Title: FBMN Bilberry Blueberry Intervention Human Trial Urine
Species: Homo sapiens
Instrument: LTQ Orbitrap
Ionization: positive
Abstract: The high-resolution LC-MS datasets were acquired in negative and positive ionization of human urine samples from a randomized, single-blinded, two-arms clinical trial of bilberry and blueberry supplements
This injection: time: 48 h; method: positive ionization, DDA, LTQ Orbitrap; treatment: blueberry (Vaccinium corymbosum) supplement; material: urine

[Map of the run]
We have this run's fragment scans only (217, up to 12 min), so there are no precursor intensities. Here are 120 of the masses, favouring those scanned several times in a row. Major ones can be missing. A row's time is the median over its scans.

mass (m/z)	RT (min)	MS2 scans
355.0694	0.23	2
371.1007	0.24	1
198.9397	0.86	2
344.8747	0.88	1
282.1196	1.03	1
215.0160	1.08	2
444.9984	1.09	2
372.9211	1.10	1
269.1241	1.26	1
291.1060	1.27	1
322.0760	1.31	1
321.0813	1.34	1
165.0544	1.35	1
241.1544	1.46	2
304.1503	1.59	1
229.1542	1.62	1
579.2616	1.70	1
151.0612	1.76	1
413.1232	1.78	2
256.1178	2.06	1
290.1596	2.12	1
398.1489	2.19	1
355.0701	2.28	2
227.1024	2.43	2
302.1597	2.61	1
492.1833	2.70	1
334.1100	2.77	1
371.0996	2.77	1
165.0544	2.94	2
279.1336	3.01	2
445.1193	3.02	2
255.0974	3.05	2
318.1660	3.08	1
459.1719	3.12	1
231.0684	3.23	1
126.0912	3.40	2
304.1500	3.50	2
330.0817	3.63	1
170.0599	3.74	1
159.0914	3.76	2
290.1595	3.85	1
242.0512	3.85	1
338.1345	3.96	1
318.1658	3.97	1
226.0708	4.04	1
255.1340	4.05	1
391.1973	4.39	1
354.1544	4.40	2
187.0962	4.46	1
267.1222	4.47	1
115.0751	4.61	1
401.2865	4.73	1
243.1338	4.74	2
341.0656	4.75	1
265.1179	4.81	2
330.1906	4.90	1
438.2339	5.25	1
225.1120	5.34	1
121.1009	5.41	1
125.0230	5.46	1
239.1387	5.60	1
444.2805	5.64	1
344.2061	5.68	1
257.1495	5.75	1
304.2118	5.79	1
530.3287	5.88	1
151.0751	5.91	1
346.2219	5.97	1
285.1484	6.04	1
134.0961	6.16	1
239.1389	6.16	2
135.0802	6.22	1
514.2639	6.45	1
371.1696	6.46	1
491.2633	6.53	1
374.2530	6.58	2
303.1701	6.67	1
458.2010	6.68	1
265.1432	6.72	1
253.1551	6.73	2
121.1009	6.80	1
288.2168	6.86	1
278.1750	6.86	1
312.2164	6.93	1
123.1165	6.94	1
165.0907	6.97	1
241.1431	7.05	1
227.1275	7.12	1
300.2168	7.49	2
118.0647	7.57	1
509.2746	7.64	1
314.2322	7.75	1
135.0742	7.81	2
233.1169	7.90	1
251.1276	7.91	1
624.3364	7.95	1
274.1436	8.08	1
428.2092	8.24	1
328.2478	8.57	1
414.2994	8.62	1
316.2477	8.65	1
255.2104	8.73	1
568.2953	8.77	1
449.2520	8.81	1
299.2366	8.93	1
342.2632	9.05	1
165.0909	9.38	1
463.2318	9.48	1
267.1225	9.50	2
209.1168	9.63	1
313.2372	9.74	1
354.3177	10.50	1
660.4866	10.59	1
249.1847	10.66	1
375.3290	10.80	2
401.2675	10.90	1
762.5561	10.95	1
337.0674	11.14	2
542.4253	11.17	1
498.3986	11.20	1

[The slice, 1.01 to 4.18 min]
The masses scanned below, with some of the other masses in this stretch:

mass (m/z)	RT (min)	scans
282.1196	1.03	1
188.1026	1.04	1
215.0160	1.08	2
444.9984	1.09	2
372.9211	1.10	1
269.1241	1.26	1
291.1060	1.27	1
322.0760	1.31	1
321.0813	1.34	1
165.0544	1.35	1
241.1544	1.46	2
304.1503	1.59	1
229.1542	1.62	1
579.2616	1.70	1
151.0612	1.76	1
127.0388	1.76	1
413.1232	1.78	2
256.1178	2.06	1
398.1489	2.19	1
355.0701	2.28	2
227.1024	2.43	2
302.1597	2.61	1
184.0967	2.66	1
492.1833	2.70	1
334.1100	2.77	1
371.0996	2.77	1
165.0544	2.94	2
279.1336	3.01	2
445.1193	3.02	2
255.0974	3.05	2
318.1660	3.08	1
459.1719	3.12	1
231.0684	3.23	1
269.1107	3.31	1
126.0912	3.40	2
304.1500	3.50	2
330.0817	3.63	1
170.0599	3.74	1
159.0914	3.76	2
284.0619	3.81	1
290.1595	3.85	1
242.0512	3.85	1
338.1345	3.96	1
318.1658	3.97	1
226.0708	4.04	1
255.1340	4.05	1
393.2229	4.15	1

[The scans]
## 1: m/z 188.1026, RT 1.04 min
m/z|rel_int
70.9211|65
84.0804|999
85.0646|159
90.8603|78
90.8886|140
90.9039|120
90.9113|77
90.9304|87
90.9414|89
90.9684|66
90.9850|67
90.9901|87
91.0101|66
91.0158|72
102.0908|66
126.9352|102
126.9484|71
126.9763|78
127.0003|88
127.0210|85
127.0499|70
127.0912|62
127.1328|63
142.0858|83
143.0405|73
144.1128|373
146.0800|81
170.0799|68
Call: C7H14N3O3+; most likely C7H13N3O3 as [M+H]+. No structure assigned.
Peak formulas, by exact mass: 84.0804 = C5H10N+ | 85.0646 = C5H9O+ | 102.0908 = C5H12NO+ loss of C2H2N2O2 | 127.0499 = C5H7N2O2+ loss of C2H7NO | 144.1128 = C6H14N3O+ loss of CO2 | 146.0800 = C6H12NO3+ loss of CH2N2

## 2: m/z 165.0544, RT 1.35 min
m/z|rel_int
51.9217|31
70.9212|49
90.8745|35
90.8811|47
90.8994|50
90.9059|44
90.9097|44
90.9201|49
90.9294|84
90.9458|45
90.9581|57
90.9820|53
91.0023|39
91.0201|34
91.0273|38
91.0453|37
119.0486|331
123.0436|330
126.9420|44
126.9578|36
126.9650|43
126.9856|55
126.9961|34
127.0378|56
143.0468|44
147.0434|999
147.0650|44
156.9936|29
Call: The ion is C9H9O3+.
Peak formulas, by exact mass: 119.0486 = C8H7O+ loss of CH2O2 | 123.0436 = C7H7O2+ loss of C2H2O | 127.0378 = C6H7O3+ loss of C3H2 | 147.0434 = C9H7O2+ loss of H2O

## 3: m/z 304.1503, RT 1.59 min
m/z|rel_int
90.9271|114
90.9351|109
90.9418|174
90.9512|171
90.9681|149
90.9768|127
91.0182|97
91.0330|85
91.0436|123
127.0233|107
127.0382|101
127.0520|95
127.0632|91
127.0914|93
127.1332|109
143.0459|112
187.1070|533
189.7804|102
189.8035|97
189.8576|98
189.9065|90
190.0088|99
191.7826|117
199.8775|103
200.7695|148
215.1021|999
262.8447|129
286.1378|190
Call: Ion formula probably C12H22N3O6+.

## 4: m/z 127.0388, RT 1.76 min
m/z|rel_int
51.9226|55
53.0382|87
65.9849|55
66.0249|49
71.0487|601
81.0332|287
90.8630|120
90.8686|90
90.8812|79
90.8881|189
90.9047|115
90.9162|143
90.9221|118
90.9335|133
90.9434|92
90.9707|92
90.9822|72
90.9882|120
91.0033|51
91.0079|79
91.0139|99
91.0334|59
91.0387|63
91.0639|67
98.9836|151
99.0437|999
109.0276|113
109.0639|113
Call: The ion is C6H7O3+.
Peak formulas, by exact mass: 53.0382 = C4H5+ loss of C2H2O3 | 71.0487 = C4H7O+ loss of C2O2 | 81.0332 = C5H5O+ loss of CH2O2 | 99.0437 = C5H7O2+ loss of CO | 109.0276 = C6H5O2+ loss of H2O

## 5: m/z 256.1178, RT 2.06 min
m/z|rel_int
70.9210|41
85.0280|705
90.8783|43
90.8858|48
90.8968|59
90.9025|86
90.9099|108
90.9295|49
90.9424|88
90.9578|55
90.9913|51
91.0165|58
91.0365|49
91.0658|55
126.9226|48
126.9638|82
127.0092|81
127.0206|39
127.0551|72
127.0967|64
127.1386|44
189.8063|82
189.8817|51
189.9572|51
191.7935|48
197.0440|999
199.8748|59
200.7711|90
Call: The ion is C12H18NO5+.
Peak formulas, by exact mass: 85.0280 = C4H5O2+ | 197.0440 = C9H9O5+ loss of C3H9N

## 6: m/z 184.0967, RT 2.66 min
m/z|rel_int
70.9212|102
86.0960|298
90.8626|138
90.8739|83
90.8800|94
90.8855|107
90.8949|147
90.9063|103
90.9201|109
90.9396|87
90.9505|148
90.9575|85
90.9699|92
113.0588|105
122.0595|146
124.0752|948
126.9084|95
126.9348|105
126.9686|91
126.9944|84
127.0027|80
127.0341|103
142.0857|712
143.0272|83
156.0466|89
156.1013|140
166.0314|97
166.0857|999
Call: The ion is C9H14NO3+.
Peak formulas, by exact mass: 86.0960 = C5H12N+ loss of C4H2O3 | 113.0588 = C6H9O2+ loss of C3H5NO | 122.0595 = C7H8NO+ loss of C2H6O2 | 124.0752 = C7H10NO+ loss of C2H4O2 | 142.0857 = C7H12NO2+ loss of C2H2O | 156.1013 = C8H14NO2+ loss of CO | 166.0857 = C9H12NO2+ loss of H2O

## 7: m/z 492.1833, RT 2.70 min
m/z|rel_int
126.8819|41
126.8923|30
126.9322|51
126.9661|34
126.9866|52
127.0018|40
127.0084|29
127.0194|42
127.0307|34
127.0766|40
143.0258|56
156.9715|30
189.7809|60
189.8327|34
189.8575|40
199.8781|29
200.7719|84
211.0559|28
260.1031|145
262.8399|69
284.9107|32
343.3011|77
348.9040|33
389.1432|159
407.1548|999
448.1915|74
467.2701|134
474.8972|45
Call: Formula candidates: C17H35NO13P+, score 0.11. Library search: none.

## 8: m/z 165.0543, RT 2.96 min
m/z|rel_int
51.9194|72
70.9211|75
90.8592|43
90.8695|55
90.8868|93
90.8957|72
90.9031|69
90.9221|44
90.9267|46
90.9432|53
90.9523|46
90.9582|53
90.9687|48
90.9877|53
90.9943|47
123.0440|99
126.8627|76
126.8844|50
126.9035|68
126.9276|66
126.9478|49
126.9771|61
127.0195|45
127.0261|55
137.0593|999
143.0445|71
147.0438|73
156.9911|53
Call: The ion is C9H9O3+.
Peak formulas, by exact mass: 123.0440 = C7H7O2+ loss of C2H2O | 137.0593 = C8H9O2+ loss of CO | 147.0438 = C9H7O2+ loss of H2O

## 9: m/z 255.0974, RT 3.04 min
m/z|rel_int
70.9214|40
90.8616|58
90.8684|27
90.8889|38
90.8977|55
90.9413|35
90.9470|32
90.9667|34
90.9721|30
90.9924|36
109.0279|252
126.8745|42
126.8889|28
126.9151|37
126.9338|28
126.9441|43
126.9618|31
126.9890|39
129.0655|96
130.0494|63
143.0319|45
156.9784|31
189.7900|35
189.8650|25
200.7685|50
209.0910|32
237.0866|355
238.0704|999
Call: The ion is C11H15N2O5+. Likely class: Carboxylic acids and derivatives.
Peak formulas, by exact mass: 109.0279 = C6H5O2+ | 129.0655 = C5H9N2O2+ | 130.0494 = C5H8NO3+ | 237.0866 = C11H13N2O4+ loss of H2O | 238.0704 = C11H12NO5+ loss of NH3

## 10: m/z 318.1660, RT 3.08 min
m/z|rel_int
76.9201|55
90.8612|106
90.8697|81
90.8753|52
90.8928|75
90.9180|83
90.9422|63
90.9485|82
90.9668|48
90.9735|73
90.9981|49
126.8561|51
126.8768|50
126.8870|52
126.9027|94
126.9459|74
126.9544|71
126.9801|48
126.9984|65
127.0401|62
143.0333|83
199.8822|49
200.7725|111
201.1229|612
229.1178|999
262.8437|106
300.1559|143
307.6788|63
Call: C13H24N3O6+; most likely C13H23N3O6 as [M+H]+. No structure assigned.
Peak formulas, by exact mass: 201.1229 = C9H17N2O3+ | 229.1178 = C10H17N2O4+ loss of C3H7NO2

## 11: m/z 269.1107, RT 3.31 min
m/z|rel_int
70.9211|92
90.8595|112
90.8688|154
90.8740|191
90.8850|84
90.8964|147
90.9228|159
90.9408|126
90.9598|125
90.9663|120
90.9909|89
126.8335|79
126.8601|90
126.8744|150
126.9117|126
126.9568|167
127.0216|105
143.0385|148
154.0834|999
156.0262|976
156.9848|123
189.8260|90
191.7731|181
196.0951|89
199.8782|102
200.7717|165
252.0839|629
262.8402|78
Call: Ion formula probably C10H18N2NaO5+. Likely class: Carboxylic acids and derivatives.
Ranked candidates for C10H18N2O5 [M+Na]+: aspartylleucine, CC(C)CC(NC(=O)C(N)CC(=O)O)C(=O)O 15% | beta-Aspartylleucine, CC(C)CC(NC(=O)CC(N)C(=O)O)C(=O)O 9% | something else 76%
Peak formulas, by exact mass: 90.9909 = C2N2NaO+ | 154.0834 = C6H13NNaO2+ | 156.0262 = C4H7NNaO4+ | 156.9848 = C2H2N2NaO5+ | 252.0839 = C10H15NNaO5+ loss of NH3

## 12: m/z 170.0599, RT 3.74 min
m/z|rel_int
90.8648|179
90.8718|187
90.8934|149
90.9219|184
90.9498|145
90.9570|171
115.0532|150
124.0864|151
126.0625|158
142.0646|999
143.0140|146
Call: The ion is C11H8NO+. Much of the strong signal is not assigned to this ion.

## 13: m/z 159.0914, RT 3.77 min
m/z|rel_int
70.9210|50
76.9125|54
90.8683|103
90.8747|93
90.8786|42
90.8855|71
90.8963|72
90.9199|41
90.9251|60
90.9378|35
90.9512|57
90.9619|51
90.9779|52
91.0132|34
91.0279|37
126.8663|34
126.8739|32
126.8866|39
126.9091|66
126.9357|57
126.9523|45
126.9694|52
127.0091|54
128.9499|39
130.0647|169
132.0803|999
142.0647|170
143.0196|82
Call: C10H11N2+; most likely C10H10N2 as [M+H]+. No structure assigned.
Peak formulas, by exact mass: 130.0647 = C9H8N+ loss of CH3N | 132.0803 = C9H10N+ loss of HCN | 142.0647 = C10H8N+ loss of NH3

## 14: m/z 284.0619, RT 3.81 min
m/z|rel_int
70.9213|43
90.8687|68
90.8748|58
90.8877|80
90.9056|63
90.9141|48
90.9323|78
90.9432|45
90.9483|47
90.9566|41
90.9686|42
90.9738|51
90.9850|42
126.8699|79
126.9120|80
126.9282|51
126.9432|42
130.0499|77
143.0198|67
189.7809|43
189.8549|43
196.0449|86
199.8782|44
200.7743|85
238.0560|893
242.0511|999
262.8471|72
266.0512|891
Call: Mass differences fit H2O to 266.0512, C2H2O to 242.0511, CH2O2 to 238.0560. No confident formula. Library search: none.

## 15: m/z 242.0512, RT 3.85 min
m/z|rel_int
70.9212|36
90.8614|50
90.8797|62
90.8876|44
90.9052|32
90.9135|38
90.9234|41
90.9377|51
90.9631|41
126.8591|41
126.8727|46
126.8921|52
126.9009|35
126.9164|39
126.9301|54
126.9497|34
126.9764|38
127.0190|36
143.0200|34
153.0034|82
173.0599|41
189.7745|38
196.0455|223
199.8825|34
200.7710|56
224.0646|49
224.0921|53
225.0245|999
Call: Ion formula probably C7H16NO4S2+.
Peak formulas, by exact mass: 153.0034 = C4H9O2S2+ loss of C3H7NO2 | 196.0455 = C6H14NO2S2+ loss of CH2O2 | 225.0245 = C7H13O4S2+ loss of NH3

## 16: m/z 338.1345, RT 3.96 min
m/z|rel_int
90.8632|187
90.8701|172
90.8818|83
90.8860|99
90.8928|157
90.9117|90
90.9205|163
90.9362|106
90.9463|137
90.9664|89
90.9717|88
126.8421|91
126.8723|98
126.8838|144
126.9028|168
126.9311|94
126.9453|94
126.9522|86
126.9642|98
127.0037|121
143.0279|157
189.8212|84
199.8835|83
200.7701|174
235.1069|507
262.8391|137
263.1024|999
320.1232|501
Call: C15H20N3O6+; most likely C15H19N3O6 as [M+H]+. No structure assigned.
Ranked candidates for C15H19N3O6 [M+H]+: N-acetyl-tyrosylglycylglycine, CC(=O)NC(Cc1ccc(O)cc1)C(=O)NCC(=O)NCC(=O)O 15% | Phe-Asp-Gly, NC(Cc1ccccc1)C(=O)NC(CC(=O)O)C(=O)NCC(=O)O 6% | something else 79%
Peak formulas, by exact mass: 235.1069 = C12H15N2O3+ | 263.1024 = C13H15N2O4+ loss of C2H5NO2 | 320.1232 = C15H18N3O5+ loss of H2O

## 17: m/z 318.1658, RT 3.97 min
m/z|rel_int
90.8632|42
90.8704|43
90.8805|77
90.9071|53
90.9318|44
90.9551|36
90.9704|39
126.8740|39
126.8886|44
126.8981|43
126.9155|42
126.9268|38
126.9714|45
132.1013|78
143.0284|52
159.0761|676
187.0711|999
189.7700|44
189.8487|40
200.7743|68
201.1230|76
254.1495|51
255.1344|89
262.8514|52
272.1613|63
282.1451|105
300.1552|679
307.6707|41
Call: C13H24N3O6+; most likely C13H23N3O6 as [M+H]+. No structure assigned.
Peak formulas, by exact mass: 132.1013 = C6H14NO2+ | 159.0761 = C6H11N2O3+ | 187.0711 = C7H11N2O4+ | 201.1230 = C9H17N2O3+ | 254.1495 = C12H20N3O3+ loss of CH2O2 + H2O | 282.1451 = C13H20N3O4+ loss of 2 H2O | 300.1552 = C13H22N3O5+ loss of H2O

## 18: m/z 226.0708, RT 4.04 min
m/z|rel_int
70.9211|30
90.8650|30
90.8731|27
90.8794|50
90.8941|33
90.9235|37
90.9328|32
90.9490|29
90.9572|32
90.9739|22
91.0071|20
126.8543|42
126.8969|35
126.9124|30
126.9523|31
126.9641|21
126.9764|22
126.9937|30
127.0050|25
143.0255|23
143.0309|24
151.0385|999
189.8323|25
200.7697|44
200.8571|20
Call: Ion formula probably C10H12NO5+. Likely class: Carboxylic acids and derivatives.
Peak formulas, by exact mass: 151.0385 = C8H7O3+ loss of C2H5NO2

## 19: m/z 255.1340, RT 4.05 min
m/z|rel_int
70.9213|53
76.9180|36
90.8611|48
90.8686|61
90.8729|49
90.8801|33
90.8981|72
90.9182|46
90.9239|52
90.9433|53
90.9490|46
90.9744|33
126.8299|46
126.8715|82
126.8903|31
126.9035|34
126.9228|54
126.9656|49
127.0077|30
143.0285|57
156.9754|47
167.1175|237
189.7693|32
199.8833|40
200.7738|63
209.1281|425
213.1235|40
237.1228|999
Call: Ion formula probably C12H19N2O4+. The call may need more than this one scan.
Ranked candidates for C12H18N2O4 [M+H]+: 2-acetamido-6-(5-oxo-2H-pyrrol-1-yl)hexanoic acid, CC(=O)NC(CCCCN1CC=CC1=O)C(=O)O 7% | CC#CC(=O)NCCCCC(NC(C)=O)C(=O)O (in silico) 4% | something else 89%
Peak formulas, by exact mass: 167.1175 = C9H15N2O+ loss of C3H4O3 | 209.1281 = C11H17N2O2+ loss of CH2O2 | 213.1235 = C10H17N2O3+ loss of C2H2O | 237.1228 = C12H17N2O3+ loss of H2O

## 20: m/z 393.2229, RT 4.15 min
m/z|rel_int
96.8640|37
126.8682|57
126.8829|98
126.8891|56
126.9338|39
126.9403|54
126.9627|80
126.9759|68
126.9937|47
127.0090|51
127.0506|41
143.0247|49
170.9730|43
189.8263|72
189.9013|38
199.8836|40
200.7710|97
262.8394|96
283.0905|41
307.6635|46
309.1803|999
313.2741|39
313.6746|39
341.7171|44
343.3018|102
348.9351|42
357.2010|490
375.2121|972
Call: Mass differences fit H2O to 375.2121, 2 H2O to 357.2010. Formula candidates: C17H33N2O8+, score 0.84. If right, neutral C17H32N2O8, [M+H]+. Assuming C17H33N2O8+: fragments: 375.2121 C17H31N2O7+, 357.2010 C17H29N2O6+, 309.1803 C16H25N2O4+, 127.0506 C5H7N2O2+. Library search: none.

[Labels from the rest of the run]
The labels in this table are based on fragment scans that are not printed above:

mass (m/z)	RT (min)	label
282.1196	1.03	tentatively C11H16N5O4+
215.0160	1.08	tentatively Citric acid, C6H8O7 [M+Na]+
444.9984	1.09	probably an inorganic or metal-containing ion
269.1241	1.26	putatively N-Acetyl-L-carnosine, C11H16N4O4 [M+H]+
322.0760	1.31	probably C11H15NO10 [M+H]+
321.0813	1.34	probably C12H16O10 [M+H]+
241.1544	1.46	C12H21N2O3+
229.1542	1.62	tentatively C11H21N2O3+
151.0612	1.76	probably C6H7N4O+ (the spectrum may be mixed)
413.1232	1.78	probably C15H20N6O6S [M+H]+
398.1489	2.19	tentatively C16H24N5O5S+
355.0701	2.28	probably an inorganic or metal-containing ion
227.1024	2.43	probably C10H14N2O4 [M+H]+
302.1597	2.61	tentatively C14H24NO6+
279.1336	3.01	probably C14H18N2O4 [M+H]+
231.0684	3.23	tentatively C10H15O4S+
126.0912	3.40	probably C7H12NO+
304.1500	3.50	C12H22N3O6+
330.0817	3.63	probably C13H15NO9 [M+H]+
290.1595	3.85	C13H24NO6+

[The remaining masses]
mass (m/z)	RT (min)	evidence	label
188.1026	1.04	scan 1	probably C7H13N3O3 [M+H]+
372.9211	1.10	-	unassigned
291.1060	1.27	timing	probably [M+Na]+ of the molecule that gives 269.1241 (putatively N-Acetyl-L-carnosine)
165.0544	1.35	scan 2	C9H9O3+
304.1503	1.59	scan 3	tentatively C12H22N3O6+
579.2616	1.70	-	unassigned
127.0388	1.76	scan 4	C6H7O3+
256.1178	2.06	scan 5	C12H18NO5+
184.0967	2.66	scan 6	C9H14NO3+
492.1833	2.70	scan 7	unassigned
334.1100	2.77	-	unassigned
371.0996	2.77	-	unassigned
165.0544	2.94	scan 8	C9H9O3+
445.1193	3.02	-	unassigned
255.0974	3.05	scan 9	C11H15N2O5+
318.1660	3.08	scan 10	probably C13H23N3O6 [M+H]+
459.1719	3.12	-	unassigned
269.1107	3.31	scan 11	tentatively C10H18N2NaO5+
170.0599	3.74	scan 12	probably C11H8NO+ (the spectrum may be mixed)
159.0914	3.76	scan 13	probably C10H10N2 [M+H]+
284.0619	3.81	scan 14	unassigned
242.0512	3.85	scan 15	tentatively C7H16NO4S2+
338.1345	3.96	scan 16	probably C15H19N3O6 [M+H]+
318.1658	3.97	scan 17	probably C13H23N3O6 [M+H]+
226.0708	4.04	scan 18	tentatively C10H12NO5+
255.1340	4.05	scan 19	tentatively C12H19N2O4+
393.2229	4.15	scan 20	unassigned

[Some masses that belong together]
- At 1.26 min, 2 masses probably come from one molecule, putatively N-Acetyl-L-carnosine (C11H16N4O4): 269.1241 [M+H]+ and 291.1060 [M+Na]+.